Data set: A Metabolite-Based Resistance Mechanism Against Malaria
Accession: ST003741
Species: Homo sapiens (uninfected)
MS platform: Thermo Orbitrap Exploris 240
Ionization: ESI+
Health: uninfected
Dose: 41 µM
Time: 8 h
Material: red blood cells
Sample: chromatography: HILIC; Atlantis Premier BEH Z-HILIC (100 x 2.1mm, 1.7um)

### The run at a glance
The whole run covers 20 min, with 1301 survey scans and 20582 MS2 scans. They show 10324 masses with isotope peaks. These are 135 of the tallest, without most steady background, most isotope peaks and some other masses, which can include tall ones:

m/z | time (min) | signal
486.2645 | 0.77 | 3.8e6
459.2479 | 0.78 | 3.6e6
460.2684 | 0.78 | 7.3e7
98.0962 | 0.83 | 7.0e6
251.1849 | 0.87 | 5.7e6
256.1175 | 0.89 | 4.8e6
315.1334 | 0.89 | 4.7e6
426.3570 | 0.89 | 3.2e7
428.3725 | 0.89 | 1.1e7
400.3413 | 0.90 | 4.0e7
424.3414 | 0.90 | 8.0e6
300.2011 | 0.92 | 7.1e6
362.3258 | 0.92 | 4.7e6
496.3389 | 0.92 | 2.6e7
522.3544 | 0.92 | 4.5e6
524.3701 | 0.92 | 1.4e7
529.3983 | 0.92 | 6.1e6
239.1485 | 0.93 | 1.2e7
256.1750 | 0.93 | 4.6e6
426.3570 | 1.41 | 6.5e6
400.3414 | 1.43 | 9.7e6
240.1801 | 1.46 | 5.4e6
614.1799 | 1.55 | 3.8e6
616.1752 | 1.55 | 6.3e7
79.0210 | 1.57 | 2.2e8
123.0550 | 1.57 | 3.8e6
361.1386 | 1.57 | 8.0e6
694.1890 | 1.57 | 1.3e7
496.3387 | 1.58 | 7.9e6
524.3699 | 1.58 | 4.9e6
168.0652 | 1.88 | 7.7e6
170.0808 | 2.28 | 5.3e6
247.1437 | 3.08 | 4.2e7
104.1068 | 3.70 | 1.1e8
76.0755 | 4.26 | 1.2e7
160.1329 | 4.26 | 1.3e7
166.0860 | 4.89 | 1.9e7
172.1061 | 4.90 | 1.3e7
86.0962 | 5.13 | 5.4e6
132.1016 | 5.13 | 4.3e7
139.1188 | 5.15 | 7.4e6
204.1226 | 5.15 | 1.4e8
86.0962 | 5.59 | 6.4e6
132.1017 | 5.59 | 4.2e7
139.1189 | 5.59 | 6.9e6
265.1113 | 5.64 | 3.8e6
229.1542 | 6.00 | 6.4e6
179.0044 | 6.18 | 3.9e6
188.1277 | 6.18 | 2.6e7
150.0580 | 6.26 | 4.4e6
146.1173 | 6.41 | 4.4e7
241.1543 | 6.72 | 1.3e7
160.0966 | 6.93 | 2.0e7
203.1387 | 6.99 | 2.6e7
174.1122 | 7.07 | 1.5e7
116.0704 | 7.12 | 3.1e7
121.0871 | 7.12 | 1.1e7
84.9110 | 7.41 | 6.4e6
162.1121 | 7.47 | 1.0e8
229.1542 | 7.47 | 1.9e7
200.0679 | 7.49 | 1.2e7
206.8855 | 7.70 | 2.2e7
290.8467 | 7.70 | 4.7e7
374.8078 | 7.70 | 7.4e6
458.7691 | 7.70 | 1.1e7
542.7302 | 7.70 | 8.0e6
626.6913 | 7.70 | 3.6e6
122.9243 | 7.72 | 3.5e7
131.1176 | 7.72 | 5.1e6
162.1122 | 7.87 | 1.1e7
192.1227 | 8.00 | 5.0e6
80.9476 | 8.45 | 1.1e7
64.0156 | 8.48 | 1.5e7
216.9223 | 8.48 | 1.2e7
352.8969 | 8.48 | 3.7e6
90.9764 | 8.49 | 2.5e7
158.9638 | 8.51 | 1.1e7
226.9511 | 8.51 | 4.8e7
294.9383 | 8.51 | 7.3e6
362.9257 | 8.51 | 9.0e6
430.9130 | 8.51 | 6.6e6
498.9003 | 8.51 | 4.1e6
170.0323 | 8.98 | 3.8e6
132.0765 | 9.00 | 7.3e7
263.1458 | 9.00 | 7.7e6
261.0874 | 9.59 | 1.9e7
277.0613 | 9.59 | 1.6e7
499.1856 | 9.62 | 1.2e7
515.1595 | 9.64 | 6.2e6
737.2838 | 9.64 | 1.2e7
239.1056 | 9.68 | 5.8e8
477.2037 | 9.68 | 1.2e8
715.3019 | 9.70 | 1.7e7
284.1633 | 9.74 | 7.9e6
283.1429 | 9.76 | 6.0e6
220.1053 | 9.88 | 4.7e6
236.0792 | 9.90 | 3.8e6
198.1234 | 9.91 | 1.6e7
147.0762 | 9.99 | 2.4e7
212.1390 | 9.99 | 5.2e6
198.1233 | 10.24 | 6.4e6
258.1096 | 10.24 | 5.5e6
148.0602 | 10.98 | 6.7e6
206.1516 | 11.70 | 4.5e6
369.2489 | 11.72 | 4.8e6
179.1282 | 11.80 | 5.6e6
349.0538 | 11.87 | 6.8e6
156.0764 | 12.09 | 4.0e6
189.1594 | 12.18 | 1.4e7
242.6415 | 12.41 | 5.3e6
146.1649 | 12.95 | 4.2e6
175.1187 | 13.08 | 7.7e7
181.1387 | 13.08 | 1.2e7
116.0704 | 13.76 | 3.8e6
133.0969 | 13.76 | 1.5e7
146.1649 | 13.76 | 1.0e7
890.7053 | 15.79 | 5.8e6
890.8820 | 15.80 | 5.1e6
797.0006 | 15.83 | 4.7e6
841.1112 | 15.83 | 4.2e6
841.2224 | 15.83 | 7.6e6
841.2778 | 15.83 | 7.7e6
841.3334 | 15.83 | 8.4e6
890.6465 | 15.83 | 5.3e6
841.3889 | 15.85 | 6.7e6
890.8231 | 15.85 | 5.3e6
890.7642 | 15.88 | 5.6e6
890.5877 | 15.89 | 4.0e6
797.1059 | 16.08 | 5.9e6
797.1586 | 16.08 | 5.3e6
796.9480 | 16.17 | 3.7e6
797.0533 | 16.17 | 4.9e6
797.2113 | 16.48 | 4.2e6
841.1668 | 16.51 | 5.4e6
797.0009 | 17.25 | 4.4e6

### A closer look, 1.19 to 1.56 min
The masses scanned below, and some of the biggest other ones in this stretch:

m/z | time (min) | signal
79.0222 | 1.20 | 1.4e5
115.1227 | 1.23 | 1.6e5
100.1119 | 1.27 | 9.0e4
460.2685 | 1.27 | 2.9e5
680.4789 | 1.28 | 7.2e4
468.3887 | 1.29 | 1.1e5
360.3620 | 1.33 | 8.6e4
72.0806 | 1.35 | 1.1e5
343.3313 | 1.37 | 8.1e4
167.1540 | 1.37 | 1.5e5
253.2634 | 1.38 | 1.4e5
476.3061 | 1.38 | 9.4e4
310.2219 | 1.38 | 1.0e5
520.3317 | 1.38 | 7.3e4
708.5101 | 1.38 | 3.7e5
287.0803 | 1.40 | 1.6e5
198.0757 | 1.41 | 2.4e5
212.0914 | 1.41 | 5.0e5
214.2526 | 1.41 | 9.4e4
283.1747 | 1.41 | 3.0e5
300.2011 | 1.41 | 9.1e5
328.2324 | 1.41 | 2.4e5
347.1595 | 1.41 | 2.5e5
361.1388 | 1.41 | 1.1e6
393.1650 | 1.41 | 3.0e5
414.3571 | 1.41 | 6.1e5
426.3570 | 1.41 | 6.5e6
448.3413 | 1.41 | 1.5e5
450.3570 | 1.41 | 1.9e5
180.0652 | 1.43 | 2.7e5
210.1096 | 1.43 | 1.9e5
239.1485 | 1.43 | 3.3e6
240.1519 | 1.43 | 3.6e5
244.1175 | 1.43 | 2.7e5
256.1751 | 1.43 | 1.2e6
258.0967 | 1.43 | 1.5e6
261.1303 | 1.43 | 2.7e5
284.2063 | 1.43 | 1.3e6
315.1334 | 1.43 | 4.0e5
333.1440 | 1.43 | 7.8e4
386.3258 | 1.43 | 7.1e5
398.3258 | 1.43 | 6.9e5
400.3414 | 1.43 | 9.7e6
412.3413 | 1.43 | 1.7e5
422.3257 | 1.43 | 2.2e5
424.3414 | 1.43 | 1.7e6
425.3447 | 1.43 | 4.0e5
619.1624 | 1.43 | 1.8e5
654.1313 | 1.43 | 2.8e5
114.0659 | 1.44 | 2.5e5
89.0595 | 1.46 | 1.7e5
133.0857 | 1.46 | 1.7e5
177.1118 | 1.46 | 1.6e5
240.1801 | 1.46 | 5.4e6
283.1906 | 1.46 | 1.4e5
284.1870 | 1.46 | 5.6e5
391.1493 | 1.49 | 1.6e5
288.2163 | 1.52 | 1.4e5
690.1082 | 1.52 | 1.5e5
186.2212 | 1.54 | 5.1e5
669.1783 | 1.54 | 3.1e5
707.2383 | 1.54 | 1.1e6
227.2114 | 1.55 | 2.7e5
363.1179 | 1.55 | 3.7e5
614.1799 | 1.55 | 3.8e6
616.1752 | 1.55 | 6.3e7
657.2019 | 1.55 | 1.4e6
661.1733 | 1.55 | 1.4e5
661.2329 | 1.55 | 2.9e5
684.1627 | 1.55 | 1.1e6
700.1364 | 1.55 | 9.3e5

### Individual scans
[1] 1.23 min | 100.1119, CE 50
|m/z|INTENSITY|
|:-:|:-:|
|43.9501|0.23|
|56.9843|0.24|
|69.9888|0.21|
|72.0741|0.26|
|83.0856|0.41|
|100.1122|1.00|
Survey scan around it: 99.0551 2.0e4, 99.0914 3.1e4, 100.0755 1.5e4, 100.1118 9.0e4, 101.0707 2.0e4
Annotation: Composition C6H14N+; not identified further.

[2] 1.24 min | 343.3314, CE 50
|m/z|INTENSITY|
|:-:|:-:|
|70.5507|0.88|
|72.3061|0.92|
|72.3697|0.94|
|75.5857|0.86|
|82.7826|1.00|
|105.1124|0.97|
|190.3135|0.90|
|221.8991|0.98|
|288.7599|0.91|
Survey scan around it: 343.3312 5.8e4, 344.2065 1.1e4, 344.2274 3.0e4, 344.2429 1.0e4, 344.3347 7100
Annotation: Best ion formula, uncertain: C20H43N2O2+. Some main peaks are unassigned, so the spectrum may be mixed.

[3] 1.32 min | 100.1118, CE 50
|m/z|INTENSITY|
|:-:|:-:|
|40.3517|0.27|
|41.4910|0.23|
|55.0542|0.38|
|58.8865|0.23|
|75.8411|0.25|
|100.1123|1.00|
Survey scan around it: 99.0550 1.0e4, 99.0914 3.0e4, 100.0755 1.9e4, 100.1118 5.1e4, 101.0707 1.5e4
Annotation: Composition C6H14N+; not identified further. A better scan would help confirm this.

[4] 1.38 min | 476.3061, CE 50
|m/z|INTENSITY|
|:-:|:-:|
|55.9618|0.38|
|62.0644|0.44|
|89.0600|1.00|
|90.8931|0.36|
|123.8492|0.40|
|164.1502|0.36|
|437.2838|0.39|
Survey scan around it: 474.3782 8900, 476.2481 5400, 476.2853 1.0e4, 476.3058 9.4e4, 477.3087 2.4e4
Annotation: Tentatively decaethylene glycol, OCCOCCOCCOCCOCCOCCOCCOCCOCCOCCO (C20H42O11, [M+NH4]+). Some main peaks are unassigned, so the spectrum may be mixed.

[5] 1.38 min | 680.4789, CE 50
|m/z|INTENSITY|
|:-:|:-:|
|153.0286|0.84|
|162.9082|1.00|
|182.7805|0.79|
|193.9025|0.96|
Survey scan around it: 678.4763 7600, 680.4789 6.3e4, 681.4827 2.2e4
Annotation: Best ion formula, uncertain: C42H67NO4P+. This ion alone may not settle the call. Some main peaks are unassigned, so the spectrum may be mixed.

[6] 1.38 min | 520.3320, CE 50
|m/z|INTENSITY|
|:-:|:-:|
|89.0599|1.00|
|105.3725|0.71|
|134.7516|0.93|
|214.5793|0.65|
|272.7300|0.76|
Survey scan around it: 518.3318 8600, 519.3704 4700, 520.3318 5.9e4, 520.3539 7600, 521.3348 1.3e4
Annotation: Best ion formula, uncertain: C22H50NO12+. A better scan would help confirm this. Some main peaks are unassigned, so the spectrum may be mixed.

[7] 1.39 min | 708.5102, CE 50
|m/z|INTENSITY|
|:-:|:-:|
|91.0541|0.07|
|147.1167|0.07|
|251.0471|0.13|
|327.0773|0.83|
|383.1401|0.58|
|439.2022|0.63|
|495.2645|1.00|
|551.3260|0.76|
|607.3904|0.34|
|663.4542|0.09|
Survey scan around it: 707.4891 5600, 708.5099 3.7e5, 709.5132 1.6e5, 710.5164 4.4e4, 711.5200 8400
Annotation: Small ions: 147.1167 C11H15+, 91.0541 C7H7+. No formula scored well. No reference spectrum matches.

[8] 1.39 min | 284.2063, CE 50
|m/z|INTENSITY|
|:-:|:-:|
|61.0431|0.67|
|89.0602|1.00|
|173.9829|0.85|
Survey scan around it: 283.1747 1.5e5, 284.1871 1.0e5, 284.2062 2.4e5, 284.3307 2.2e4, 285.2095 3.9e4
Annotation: Best ion formula, uncertain: C12H30NO6+. A better scan would help confirm this.

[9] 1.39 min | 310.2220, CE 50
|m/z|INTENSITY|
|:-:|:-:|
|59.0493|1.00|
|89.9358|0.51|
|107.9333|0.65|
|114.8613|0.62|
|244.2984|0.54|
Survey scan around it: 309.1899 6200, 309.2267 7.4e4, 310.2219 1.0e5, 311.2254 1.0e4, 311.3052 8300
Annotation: Best ion formula, uncertain: C14H32NO6+. A better scan would help confirm this. Some main peaks are unassigned, so the spectrum may be mixed.

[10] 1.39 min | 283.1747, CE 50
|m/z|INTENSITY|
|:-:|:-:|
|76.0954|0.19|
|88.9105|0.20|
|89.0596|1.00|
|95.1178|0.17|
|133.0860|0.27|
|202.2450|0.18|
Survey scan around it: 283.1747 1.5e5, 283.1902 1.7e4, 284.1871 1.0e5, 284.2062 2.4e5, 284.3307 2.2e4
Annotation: Tentatively Hexaethylene glycol, OCCOCCOCCOCCOCCOCCO (C12H26O7, [M+H]+). Class: Organooxygen compounds.
Possible structures for C12H26O7 [M+H]+ (probability):
  Hexaethylene glycol, OCCOCCOCCOCCOCCOCCO (65%)
  none of these (35%)
Peak formulas, by exact mass:
  89.0596 C4H9O2+
  133.0860 C6H13O3+

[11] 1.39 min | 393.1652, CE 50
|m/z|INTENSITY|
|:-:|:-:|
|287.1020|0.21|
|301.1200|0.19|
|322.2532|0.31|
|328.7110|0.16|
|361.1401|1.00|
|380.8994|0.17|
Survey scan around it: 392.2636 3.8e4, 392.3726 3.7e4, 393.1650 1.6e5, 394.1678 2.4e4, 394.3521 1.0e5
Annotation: Best ion formula, uncertain: C19H25N2O7+. A better scan would help confirm this.
Peak formulas, by exact mass:
  287.1020 C15H15N2O4+
  361.1401 C18H21N2O6+ (CH4O lost)

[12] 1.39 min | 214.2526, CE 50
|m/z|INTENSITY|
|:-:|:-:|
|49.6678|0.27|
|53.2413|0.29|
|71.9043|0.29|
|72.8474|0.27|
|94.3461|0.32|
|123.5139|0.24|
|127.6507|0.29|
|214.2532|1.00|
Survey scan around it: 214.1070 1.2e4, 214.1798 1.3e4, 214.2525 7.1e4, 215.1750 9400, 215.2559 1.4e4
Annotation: Composition C14H32N+; not identified further. A better scan would help confirm this. Some main peaks are unassigned, so the spectrum may be mixed.

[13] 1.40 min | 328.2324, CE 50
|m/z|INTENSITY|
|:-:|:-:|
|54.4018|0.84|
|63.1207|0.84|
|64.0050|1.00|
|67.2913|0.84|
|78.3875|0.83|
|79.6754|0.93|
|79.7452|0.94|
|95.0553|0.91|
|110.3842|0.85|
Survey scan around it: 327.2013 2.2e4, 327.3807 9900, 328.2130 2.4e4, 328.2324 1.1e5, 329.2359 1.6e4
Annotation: Composition C14H34NO7+; not identified further. A better scan would help confirm this. Some main peaks are unassigned, so the spectrum may be mixed.

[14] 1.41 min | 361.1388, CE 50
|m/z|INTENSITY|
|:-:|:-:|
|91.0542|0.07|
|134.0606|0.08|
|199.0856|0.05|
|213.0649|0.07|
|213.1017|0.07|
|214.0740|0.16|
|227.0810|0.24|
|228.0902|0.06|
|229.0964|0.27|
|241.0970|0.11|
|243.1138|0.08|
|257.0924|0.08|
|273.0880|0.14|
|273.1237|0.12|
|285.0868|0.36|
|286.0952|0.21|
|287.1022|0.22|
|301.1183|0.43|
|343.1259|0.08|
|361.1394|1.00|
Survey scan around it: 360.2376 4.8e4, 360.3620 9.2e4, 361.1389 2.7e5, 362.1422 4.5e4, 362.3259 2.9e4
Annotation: Likely formula C18H20N2O6 ([M+H]+, ion C18H21N2O6+).
Peak formulas, by exact mass:
  91.0542 C7H7+
  134.0606 C8H8NO+
  199.0856 C12H11N2O+
  213.0649 C12H9N2O2+
  213.1017 C13H13N2O+
  214.0740 C12H10N2O2+•
  227.0810 C13H11N2O2+
  229.0964 C13H13N2O2+
  241.0970 C14H13N2O2+
  257.0924 C14H13N2O3+
  273.1237 C15H17N2O3+ (C3H4O3 lost)
  285.0868 C15H13N2O4+ (C3H8O2 lost)
  286.0952 C15H14N2O4+•
  287.1022 C15H15N2O4+ (C3H6O2 lost)
  301.1183 C16H17N2O4+ (C2H4O2 lost)
  361.1394 precursor

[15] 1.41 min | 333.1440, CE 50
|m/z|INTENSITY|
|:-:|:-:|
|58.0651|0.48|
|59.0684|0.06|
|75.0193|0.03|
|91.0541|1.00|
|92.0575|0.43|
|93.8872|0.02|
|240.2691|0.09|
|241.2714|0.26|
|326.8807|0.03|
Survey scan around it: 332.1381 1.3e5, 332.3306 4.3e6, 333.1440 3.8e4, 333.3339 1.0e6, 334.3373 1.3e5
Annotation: Best ion formula, uncertain: C17H21N2O5+. This ion alone may not settle the call. The spectrum may be mixed.
Peak formulas, by exact mass:
  58.0651 C3H8N+
  91.0541 C7H7+

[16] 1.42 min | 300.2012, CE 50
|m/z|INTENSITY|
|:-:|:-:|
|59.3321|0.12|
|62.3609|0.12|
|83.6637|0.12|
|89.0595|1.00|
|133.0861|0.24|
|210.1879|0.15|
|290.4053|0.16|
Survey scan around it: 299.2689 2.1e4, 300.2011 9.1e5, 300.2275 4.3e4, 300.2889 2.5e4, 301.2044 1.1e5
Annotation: Composition C12H30NO7+; not identified further.
Peak formulas, by exact mass:
  89.0595 C4H9O2+
  133.0861 C6H13O3+

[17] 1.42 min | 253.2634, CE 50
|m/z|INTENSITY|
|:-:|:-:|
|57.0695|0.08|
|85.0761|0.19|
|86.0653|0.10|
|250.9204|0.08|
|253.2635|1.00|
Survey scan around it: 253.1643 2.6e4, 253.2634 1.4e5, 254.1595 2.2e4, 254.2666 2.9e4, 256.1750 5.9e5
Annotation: Best ion formula, uncertain: C16H33N2+.
Possible structures for C16H32N2 [M+H]+ (probability):
  2-(3-butylnonyl)-4,5-dihydro-1H-imidazole, CCCCCCC(CCCC)CCC1=NCCN1 (9%)
  1-dodecyl-3-methyl-2H-imidazole, CCCCCCCCCCCCN1C=CN(C)C1 (4%)
  none of these (87%)
Peak formulas, by exact mass:
  57.0695 C4H9+
  85.0761 C4H9N2+
  253.2635 precursor

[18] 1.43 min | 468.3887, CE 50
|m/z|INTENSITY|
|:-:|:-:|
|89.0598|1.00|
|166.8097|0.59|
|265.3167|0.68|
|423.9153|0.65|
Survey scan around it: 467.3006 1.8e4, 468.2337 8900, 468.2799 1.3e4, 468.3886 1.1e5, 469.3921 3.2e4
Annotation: Composition C24H54NO7+; not identified further. A better scan would help confirm this.

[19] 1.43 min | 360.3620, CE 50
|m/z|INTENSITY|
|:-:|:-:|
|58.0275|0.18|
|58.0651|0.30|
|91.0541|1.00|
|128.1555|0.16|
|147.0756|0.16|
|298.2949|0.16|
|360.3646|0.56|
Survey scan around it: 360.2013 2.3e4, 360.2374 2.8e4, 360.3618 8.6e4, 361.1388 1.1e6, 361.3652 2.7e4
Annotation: Candidate ion formulas, none certain: C25H46N+, score 0.77. Assuming C25H46N+: fragment formulas: 91.0541 C7H7+, 58.0651 C3H8N+. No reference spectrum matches.

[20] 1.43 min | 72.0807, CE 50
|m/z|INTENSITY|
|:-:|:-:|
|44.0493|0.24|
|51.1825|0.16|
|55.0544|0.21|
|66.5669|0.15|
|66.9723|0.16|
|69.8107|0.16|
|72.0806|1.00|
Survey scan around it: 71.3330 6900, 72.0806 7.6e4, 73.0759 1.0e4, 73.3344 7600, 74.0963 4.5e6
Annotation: Likely formula C4H9N ([M+H]+, ion C4H10N+).

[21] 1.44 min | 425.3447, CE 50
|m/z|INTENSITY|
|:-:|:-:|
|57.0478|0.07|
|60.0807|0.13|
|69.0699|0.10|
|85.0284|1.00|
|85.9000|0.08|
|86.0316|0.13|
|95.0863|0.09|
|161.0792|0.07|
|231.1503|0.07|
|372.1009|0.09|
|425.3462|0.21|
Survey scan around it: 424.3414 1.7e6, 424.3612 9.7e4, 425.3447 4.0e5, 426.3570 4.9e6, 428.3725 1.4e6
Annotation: Best ion formula, uncertain: C25H46NO4+. What was isolated is the M+1 isotope of that ion.

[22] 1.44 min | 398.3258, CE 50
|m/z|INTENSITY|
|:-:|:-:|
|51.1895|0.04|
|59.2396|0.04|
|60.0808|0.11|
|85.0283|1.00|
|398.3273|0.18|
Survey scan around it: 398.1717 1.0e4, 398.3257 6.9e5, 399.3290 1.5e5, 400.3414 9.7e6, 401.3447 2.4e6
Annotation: Composition C23H44NO4+; not identified further.
Peak formulas, by exact mass:
  60.0808 C3H10N+
  85.0283 C4H5O2+
  398.3273 precursor

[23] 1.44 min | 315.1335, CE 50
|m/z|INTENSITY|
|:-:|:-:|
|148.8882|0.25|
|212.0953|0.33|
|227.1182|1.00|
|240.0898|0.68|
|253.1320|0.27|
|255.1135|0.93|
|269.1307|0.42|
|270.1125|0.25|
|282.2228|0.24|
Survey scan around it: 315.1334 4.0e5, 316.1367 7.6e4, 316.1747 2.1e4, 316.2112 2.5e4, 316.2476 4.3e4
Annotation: [M+H]+ of C17H18N2O4, probably DMCM, CCc1c(C(=O)OC)ncc2[nH]c3cc(OC)c(OC)cc3c12.
Possible structures for C17H18N2O4 [M+H]+ (probability):
  DMCM, CCc1c(C(=O)OC)ncc2[nH]c3cc(OC)c(OC)cc3c12 (73%)
  C=CC1=C(C)C(=Cc2[nH]c(C=O)c(CCC(=O)O)c2C)NC1=O (7%)
  C=CC1=C(C)C(=O)NC1=Cc1[nH]c(C=O)c(CCC(=O)O)c1C (4%)
  none of these (16%)
Peak formulas, by exact mass:
  227.1182 C14H15N2O+ (C3H4O3 lost)
  240.0898 C14H12N2O2+•
  255.1135 C15H15N2O2+ (C2H4O2 lost)
  270.1125 C16H16NO3+ (CH3NO lost)

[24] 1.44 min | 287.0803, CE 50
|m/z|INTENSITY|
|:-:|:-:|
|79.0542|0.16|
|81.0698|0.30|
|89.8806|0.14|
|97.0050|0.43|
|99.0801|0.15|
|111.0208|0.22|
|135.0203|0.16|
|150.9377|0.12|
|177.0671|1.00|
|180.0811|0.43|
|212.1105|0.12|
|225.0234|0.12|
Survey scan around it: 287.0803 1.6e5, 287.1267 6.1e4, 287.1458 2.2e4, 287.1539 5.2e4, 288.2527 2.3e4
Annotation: Tentatively CCC1(COP(C)(=O)OC)COP(C)(=O)OC1 or a related isomer (C9H20O6P2, [M+H]+). Class: Organooxygen compounds.
Possible structures for C9H20O6P2 [M+H]+ (probability):
  CCC1(COP(C)(=O)OC)COP(C)(=O)OC1 (44%)
  none of these (56%)
Peak formulas, by exact mass:
  79.0542 C6H7+
  81.0698 C6H9+
  97.0050 CH6O3P+
  99.0801 C6H11O+
  111.0208 C2H8O3P+
  135.0203 C4H8O3P+
  177.0671 C7H14O3P+

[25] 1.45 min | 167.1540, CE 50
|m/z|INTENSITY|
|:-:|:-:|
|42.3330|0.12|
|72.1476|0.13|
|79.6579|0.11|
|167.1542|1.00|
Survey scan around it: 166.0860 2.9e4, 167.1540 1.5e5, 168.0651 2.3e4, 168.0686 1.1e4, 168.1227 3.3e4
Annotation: Best ion formula, uncertain: C10H19N2+. A better scan would help confirm this.

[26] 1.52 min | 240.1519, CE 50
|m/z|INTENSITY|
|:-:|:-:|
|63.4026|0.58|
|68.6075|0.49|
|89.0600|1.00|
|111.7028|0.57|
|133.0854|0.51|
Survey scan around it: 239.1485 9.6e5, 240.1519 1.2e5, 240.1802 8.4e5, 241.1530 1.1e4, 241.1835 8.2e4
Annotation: Composition C10H23O6+; not identified further. What was isolated is the M+1 isotope of that ion. The spectrum may be mixed.

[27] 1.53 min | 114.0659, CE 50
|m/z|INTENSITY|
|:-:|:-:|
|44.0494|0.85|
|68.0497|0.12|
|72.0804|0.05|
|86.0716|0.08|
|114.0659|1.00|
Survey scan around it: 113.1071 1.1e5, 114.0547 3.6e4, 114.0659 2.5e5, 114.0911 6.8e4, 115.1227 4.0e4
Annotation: [M+H]+ of C4H7N3O, probably Creatinine, CN1CC(=O)NC1=N. Class: Carboxylic acids and derivatives.
Possible structures for C4H7N3O [M+H]+ (probability):
  Creatinine, CN1CC(=O)NC1=N (85%)
  none of these (15%)
Peak formulas, by exact mass:
  44.0494 C2H6N+ (C2H2N2O lost)
  86.0716 C3H8N3+ (CO lost)
  114.0659 precursor

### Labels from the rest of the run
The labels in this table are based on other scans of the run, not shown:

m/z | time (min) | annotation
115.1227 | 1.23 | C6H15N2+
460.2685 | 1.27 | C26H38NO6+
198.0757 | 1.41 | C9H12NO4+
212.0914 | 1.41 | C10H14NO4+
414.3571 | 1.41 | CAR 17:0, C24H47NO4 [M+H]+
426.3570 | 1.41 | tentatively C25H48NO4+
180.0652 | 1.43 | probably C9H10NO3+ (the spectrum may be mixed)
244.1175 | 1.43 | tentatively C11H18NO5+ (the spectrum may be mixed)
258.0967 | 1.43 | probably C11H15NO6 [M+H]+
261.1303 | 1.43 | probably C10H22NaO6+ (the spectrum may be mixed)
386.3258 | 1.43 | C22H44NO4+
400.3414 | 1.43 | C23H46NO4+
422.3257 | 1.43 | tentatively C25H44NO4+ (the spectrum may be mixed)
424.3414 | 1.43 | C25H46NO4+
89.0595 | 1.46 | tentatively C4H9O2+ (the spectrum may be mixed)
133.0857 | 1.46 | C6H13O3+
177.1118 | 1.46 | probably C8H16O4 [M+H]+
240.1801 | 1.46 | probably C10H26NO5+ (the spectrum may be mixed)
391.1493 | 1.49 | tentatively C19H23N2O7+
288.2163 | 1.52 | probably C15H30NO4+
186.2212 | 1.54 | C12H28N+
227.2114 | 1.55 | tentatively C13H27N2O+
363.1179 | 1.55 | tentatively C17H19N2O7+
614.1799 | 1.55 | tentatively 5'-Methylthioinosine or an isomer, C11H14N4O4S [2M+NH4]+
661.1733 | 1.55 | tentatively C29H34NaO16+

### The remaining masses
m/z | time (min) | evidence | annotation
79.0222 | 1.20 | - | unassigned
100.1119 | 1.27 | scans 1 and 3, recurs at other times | probably C6H14N+ (perhaps background, or a peak's tail)
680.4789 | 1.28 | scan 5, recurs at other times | tentatively C42H67NO4P+ (the spectrum may be mixed) (perhaps background, or a peak's tail)
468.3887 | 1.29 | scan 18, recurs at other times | probably C24H54NO7+ (perhaps background, or a peak's tail)
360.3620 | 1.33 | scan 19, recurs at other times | unassigned (perhaps background, or a peak's tail)
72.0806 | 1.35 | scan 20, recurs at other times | probably C4H9N [M+H]+ (perhaps background, or a peak's tail)
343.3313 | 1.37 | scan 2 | tentatively C20H43N2O2+ (the spectrum may be mixed)
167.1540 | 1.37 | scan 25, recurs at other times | tentatively C10H19N2+ (perhaps background, or a peak's tail)
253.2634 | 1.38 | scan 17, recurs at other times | tentatively C16H33N2+ (perhaps background, or a peak's tail)
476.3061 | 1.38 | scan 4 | tentatively decaethylene glycol, C20H42O11 [M+NH4]+ (the spectrum may be mixed), usually a lab contaminant
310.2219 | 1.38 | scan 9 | tentatively C14H32NO6+ (the spectrum may be mixed)
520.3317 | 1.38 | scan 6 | tentatively C22H50NO12+ (the spectrum may be mixed)
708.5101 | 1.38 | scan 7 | unassigned
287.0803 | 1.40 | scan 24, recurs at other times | tentatively CCC1(COP(C)(=O)OC)COP(C)(=O)OC1 or an isomer, C9H20O6P2 [M+H]+, usually a lab contaminant (perhaps background, or a peak's tail)
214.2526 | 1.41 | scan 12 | probably C14H32N+ (the spectrum may be mixed)
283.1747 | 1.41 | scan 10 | tentatively Hexaethylene glycol, C12H26O7 [M+H]+, usually a lab contaminant
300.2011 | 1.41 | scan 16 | C12H30NO7+
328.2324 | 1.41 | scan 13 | probably C14H34NO7+ (the spectrum may be mixed)
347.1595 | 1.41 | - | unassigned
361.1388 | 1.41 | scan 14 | probably C18H20N2O6 [M+H]+
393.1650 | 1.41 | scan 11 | tentatively C19H25N2O7+
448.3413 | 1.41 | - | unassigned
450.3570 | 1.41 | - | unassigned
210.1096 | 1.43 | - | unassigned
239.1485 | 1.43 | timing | probably [M+H]+ of the molecule that gives 261.1303 (C10H22O6)
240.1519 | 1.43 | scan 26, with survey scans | probably an isotope peak of 239.1485
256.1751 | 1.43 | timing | probably [M+NH4]+ of the molecule that gives 261.1303 (C10H22O6)
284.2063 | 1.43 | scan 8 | tentatively C12H30NO6+
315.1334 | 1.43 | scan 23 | likely DMCM, C17H18N2O4 [M+H]+
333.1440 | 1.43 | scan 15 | tentatively C17H21N2O5+ (the spectrum may be mixed)
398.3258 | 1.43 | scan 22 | C23H44NO4+
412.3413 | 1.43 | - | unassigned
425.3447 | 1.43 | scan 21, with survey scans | probably an isotope peak of 424.3414
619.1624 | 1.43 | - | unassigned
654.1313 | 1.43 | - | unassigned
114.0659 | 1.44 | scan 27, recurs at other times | likely Creatinine, C4H7N3O [M+H]+ (perhaps background, or a peak's tail)
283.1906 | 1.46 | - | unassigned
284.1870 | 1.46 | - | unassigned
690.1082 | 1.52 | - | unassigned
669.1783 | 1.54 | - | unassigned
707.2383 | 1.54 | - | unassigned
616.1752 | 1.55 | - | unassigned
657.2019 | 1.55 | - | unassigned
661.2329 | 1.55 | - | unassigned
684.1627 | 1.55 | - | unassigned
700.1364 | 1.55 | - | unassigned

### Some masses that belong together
- At 1.43 min, 3 masses probably come from one molecule, C10H22O6: 261.1303 [M+Na]+, 239.1485 [M+H]+ and 256.1751 [M+NH4]+.